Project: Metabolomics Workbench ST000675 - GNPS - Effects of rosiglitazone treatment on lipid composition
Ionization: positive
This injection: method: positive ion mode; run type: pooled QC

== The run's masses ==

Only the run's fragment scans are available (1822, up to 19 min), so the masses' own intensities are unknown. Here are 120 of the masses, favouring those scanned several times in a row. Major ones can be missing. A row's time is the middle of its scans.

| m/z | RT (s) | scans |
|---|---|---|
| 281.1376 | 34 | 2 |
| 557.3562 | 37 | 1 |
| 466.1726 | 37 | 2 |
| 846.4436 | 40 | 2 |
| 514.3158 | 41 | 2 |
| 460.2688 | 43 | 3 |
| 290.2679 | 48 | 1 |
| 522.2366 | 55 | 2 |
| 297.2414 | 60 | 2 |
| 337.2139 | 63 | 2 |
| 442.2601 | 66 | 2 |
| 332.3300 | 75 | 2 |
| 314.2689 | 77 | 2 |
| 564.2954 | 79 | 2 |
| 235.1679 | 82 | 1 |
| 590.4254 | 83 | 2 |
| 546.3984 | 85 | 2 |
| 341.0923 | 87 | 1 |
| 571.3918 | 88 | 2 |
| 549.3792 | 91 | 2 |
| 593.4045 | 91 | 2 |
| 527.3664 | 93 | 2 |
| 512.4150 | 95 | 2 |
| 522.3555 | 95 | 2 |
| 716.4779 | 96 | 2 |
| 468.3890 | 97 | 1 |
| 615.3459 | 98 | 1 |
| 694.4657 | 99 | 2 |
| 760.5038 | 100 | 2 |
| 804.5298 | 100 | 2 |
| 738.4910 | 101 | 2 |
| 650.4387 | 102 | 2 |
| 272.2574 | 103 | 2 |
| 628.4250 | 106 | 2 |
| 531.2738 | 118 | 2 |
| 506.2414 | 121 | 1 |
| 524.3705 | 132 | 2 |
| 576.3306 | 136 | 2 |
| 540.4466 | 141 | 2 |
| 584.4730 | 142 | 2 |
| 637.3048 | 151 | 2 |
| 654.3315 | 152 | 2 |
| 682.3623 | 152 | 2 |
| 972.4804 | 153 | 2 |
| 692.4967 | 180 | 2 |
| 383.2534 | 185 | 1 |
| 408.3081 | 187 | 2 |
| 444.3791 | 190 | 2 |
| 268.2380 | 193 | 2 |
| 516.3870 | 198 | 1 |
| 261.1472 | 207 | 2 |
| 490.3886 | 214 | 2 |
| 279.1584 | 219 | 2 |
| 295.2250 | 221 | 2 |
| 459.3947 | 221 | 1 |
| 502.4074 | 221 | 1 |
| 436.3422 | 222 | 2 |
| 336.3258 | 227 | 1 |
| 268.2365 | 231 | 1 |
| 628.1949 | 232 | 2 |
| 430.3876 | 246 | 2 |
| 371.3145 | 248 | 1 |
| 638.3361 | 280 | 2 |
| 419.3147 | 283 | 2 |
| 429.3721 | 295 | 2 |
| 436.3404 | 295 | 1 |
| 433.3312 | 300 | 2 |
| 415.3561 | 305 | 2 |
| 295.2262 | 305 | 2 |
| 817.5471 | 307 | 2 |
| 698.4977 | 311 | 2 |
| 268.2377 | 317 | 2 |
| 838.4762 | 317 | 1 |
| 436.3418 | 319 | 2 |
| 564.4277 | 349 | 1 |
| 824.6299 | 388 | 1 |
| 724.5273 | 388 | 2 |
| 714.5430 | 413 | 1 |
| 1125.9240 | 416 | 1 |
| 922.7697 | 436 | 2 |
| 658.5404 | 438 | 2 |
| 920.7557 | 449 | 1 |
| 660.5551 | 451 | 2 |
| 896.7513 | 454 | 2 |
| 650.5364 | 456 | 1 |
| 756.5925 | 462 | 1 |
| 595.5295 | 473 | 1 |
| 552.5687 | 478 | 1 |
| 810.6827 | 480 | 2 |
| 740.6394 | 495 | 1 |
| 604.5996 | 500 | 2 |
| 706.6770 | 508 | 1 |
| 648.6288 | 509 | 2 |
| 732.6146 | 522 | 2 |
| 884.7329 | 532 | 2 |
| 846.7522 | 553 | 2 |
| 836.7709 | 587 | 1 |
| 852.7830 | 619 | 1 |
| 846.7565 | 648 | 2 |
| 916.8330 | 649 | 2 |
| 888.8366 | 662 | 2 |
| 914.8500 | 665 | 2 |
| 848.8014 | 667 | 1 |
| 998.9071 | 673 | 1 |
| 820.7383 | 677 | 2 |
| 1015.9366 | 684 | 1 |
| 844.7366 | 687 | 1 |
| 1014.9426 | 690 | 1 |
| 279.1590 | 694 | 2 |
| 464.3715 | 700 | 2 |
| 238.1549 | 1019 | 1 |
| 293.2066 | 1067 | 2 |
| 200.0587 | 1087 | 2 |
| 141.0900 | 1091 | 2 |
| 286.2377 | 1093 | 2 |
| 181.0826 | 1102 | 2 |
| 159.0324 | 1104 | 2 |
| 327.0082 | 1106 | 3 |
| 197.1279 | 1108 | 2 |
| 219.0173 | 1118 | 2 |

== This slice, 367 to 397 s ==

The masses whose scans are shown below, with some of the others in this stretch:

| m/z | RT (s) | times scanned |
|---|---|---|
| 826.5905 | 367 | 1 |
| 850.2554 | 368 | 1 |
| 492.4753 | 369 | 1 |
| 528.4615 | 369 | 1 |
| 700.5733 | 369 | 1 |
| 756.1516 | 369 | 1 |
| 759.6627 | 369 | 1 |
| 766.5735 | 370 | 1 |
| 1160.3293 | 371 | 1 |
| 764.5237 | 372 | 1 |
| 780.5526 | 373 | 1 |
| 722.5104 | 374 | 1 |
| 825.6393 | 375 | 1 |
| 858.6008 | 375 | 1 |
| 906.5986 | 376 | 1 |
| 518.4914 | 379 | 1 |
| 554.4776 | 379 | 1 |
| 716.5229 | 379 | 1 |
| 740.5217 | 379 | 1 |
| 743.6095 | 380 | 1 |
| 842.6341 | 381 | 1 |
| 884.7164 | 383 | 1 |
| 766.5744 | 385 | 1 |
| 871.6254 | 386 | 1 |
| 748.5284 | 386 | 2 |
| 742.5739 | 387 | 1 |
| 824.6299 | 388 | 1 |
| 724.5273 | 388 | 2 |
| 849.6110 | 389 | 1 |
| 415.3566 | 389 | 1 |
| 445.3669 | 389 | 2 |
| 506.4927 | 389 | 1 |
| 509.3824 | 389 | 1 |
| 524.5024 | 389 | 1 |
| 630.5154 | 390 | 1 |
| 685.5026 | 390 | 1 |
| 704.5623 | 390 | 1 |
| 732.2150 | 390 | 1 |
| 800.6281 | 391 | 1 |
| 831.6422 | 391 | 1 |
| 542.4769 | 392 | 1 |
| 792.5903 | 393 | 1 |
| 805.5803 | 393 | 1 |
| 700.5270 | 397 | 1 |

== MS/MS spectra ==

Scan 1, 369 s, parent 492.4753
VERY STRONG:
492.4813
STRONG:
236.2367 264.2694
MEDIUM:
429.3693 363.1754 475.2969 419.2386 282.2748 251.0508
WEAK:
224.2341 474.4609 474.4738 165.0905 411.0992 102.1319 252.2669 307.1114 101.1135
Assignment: Level 3: Cer 32:1;O2 | C32H63NO3 | [M+H-H2O]+.
Peak formulas, by exact mass: 492.4813 C32H62NO2+ precursor | 264.2694 C18H34N+ | 252.2669 C17H34N+ | 236.2367 C16H30N+ | 165.0905 C10H13O2+

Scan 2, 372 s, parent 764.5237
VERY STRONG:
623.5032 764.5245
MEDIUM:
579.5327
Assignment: Ion formula C43H75NO8P+; adduct and structure open.
Peak formulas, by exact mass: 764.5245 C43H75NO8P+ precursor | 623.5032 C41H67O4+ | 579.5327 C37H71O4+

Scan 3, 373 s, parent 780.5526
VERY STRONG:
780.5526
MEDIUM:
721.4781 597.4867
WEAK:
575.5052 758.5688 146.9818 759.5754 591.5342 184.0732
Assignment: Tentative composition C42H80NNaO8P+. Likely class: Glycerophospholipids. A better scan would help confirm this.
Peak formulas, by exact mass: 780.5526 C42H80NNaO8P+ precursor | 721.4781 C39H71NaO8P+ loss of C3H9N | 146.9818 C2H5NaO4P+

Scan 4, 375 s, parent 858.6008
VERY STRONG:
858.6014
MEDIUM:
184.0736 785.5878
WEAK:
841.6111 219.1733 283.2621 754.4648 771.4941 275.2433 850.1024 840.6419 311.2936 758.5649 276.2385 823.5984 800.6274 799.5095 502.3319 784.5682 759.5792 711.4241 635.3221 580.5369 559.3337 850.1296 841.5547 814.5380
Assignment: Lipid: PC 42:8 (C50H84NO8P, [M+H]+).
Peak formulas, by exact mass: 858.6014 C50H85NO8P+ precursor | 814.5380 C47H77NO8P+ loss of C3H8 | 771.4941 C45H72O8P+ loss of C5H13N | 502.3319 C26H49NO6P+ | 311.2936 C20H39O2+ | 283.2621 C18H35O2+ | 219.1733 C15H23O+ | 184.0736 C5H15NO4P+

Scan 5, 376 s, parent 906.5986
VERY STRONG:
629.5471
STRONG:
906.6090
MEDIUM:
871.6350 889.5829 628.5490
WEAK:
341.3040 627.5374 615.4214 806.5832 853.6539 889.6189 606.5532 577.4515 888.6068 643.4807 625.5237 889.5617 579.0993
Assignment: C47H89NO13P+; most likely C47H85O13P as [M+NH4]+. No structure assigned.
Peak formulas, by exact mass: 906.6090 C47H89NO13P+ precursor | 889.5829 C47H86O13P+ loss of NH3 | 627.5374 C41H71O4+ | 615.4214 C30H64O10P+ | 341.3040 C21H41O3+

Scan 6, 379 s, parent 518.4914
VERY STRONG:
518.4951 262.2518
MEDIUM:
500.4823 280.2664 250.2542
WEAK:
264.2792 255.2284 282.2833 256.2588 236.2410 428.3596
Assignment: Ion formula C34H64NO2+; adduct and structure open.
Peak formulas, by exact mass: 518.4951 C34H64NO2+ precursor | 500.4823 C34H62NO+ loss of H2O | 262.2518 C18H32N+ | 250.2542 C17H32N+

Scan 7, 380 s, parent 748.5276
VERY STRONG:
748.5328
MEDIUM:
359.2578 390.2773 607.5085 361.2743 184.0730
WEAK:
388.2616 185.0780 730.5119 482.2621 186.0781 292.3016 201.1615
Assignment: Ion formula C43H75NO7P+; adduct and structure open.
Peak formulas, by exact mass: 748.5328 C43H75NO7P+ precursor | 607.5085 C41H67O3+ | 361.2743 C23H37O3+ | 359.2578 C23H35O3+ | 292.3016 C20H38N+ | 184.0730 C5H15NO4P+

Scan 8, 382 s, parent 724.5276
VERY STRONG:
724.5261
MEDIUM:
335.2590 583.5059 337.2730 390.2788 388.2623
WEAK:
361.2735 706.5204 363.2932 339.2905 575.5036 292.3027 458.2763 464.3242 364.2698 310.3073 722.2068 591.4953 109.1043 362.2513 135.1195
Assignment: C41H75NO7P+; most likely C41H74NO7P as [M+H]+. No structure assigned. Likely class: Glycerophospholipids.
Peak formulas, by exact mass: 724.5261 C41H75NO7P+ precursor | 706.5204 C41H73NO6P+ loss of H2O | 583.5059 C39H67O3+ | 575.5036 C37H67O4+ | 361.2735 C23H37O3+ | 339.2905 C21H39O3+ | 337.2730 C21H37O3+ | 335.2590 C21H35O3+

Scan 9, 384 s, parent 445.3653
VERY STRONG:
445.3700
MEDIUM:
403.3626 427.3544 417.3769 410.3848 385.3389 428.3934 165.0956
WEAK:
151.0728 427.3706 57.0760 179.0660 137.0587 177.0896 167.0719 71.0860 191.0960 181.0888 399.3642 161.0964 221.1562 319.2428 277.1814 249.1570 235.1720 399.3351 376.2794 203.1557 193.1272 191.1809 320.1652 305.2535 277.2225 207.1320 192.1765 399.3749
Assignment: Ion formula C29H49O3+; adduct and structure open. A better scan would help confirm this.

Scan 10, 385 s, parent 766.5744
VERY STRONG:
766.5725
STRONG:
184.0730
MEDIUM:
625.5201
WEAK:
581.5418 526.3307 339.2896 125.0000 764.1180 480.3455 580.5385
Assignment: [M+H]+ of PC O-36:5, C44H80NO7P (rule-based lipid annotation).
Peak formulas, by exact mass: 766.5725 C44H81NO7P+ precursor | 526.3307 C28H49NO6P+ | 339.2896 C21H39O3+ | 184.0730 C5H15NO4P+

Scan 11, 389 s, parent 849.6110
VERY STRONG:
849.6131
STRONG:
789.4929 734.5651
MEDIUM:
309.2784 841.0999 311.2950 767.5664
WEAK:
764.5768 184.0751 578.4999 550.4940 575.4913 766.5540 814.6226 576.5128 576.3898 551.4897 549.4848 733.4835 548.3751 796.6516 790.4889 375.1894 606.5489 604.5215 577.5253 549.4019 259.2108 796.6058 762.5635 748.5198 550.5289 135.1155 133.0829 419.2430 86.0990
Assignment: Tentative composition C48H86N2O8P+.
Peak formulas, by exact mass: 849.6131 C48H86N2O8P+ precursor | 767.5664 C43H80N2O7P+ loss of C5H6O | 766.5540 C47H77NO5P+ | 733.4835 C42H70O8P+ | 550.4940 C31H69NO4P+ | 311.2950 C20H39O2+ | 309.2784 C20H37O2+

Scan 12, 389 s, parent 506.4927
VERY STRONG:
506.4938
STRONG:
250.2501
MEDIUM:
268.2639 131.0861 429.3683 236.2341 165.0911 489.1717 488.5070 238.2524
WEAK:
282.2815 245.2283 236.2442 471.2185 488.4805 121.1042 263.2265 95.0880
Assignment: Ion formula C33H64NO2+; adduct and structure open.

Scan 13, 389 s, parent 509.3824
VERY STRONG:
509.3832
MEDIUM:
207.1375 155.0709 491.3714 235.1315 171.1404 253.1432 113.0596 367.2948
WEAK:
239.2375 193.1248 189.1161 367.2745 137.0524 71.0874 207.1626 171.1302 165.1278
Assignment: Tentative composition C30H53O6+.
Peak formulas, by exact mass: 509.3832 C30H53O6+ precursor | 491.3714 C30H51O5+ loss of H2O | 253.1432 C14H21O4+ | 239.2375 C16H31O+ | 235.1315 C14H19O3+ | 207.1375 C13H19O2+ | 165.1278 C11H17O+ | 155.0709 C8H11O3+ | 113.0596 C6H9O2+

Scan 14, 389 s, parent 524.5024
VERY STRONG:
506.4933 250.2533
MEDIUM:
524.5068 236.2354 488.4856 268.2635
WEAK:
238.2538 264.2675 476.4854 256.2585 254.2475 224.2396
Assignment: Tentatively the lipid Cer 33:1;O2 (C33H65NO3, [M+H]+).
Peak formulas, by exact mass: 524.5068 C33H66NO3+ precursor | 506.4933 C33H64NO2+ loss of H2O | 488.4856 C33H62NO+ loss of 2 H2O | 268.2635 C17H34NO+ | 250.2533 C17H32N+ | 238.2538 C16H32N+

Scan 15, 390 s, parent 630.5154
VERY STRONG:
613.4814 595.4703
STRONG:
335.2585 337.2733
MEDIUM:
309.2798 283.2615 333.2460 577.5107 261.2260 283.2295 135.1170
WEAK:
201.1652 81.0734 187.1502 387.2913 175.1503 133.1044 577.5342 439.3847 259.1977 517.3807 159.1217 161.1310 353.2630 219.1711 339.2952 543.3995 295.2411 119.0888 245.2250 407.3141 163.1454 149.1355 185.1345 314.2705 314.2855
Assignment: C39H68NO5+; most likely C39H64O5 as [M+NH4]+. No structure assigned. Likely class: Glycerolipids.
Peak formulas, by exact mass: 613.4814 C39H65O5+ loss of NH3 | 595.4703 C39H63O4+ loss of H2O + NH3 | 387.2913 C25H39O3+ | 337.2733 C21H37O3+ | 335.2585 C21H35O3+ | 309.2798 C20H37O2+ | 283.2615 C18H35O2+ | 201.1652 C15H21+ | 135.1170 C10H15+

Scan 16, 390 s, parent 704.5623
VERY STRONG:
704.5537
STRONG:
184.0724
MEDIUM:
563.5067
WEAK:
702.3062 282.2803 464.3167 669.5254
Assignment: Level 3: PC O-31:1 | C39H78NO7P | [M+H]+.
Peak formulas, by exact mass: 704.5537 C39H79NO7P+ precursor | 563.5067 C36H67O4+ | 184.0724 C5H15NO4P+

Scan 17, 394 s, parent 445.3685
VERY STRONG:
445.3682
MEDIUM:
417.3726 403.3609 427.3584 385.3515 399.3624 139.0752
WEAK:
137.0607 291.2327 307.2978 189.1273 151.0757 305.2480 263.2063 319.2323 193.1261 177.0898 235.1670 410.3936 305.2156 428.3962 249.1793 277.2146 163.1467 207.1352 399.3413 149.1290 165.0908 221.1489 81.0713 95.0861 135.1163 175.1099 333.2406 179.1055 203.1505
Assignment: Ion formula C29H49O3+; adduct and structure open. Likely class: Prenol lipids.
Peak formulas, by exact mass: 445.3682 C29H49O3+ precursor | 427.3584 C29H47O2+ loss of H2O | 417.3726 C28H49O2+ loss of CO | 403.3609 C27H47O2+ loss of C2H2O | 399.3624 C28H47O+ loss of CH2O2 | 333.2406 C21H33O3+ | 307.2978 C21H39O+ | 305.2480 C20H33O2+ | 291.2327 C19H31O2+ | 277.2146 C18H29O2+ | 189.1273 C13H17O+ | 179.1055 C11H15O2+ | 165.0908 C10H13O2+ | 151.0757 C9H11O2+ | 139.0752 C8H11O2+ | 137.0607 C8H9O2+ | 135.1163 C10H15+ | 95.0861 C7H11+ | 81.0713 C6H9+

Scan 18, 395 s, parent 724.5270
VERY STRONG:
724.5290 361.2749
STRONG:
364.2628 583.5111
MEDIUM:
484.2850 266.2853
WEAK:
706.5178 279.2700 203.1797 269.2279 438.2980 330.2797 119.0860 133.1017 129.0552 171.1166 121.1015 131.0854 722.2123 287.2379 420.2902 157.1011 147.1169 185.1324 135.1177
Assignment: Tentatively the lipid PE O-36:5 (C41H74NO7P, [M+H]+).
Peak formulas, by exact mass: 724.5290 C41H75NO7P+ precursor | 706.5178 C41H73NO6P+ loss of H2O | 583.5111 C39H67O3+ | 484.2850 C25H43NO6P+ | 361.2749 C23H37O3+ | 279.2700 C19H35O+ | 269.2279 C20H29+ | 266.2853 C18H36N+ | 203.1797 C15H23+

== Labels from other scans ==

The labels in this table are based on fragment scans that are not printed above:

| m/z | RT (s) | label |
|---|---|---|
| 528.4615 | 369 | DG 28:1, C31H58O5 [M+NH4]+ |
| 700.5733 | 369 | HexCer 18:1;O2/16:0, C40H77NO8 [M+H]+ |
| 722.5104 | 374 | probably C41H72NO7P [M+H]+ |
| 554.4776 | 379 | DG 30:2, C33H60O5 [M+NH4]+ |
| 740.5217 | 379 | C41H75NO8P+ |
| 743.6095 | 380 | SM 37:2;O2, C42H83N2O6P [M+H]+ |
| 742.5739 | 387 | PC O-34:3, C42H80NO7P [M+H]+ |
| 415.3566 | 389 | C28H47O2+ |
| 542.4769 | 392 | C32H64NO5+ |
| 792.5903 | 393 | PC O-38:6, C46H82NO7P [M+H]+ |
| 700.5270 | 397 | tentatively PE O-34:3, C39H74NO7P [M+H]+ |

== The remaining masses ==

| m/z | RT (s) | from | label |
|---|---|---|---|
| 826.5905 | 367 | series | likely a PEG-type polymer or detergent, in a series with steps of C2H4O |
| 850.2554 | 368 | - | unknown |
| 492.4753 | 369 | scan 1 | Cer 32:1;O2, C32H63NO3 [M+H-H2O]+ |
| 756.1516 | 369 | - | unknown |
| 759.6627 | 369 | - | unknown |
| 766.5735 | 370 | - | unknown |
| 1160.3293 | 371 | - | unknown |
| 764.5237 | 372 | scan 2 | C43H75NO8P+ |
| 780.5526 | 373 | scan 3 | tentatively C42H80NNaO8P+ |
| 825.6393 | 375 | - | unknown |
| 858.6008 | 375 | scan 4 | PC 42:8, C50H84NO8P [M+H]+ |
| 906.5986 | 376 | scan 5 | probably C47H85O13P [M+NH4]+ |
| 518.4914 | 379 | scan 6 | C34H64NO2+ |
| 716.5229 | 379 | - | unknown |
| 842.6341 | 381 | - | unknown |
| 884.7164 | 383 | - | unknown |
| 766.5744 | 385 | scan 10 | PC O-36:5, C44H80NO7P [M+H]+ |
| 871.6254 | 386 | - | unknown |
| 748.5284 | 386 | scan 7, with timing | C43H75NO7P+, though it may just be [M+2Na-H]+ of the molecule that gives 704.5623 (PC O-31:1) |
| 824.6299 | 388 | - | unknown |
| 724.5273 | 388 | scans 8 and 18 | tentatively PE O-36:5, C41H74NO7P [M+H]+ |
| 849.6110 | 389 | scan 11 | tentatively C48H86N2O8P+ |
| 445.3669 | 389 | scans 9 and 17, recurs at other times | probably C29H49O3+ (perhaps background, or a peak's tail) |
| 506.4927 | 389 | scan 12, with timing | probably [M+H-H2O]+ of the molecule that gives 524.5024 (tentatively Cer 33:1;O2) |
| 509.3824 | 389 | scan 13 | tentatively C30H53O6+ |
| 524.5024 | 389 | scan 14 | tentatively Cer 33:1;O2, C33H65NO3 [M+H]+ |
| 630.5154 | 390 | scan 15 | probably C39H64O5 [M+NH4]+ |
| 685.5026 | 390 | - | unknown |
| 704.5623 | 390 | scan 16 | PC O-31:1, C39H78NO7P [M+H]+ |
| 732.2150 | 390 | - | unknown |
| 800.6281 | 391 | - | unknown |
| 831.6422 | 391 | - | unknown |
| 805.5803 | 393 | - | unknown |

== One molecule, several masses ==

- At 389 s, 2 masses probably come from one molecule, tentatively Cer 33:1;O2 (C33H65NO3): 524.5024 [M+H]+ and 506.4927 [M+H-H2O]+.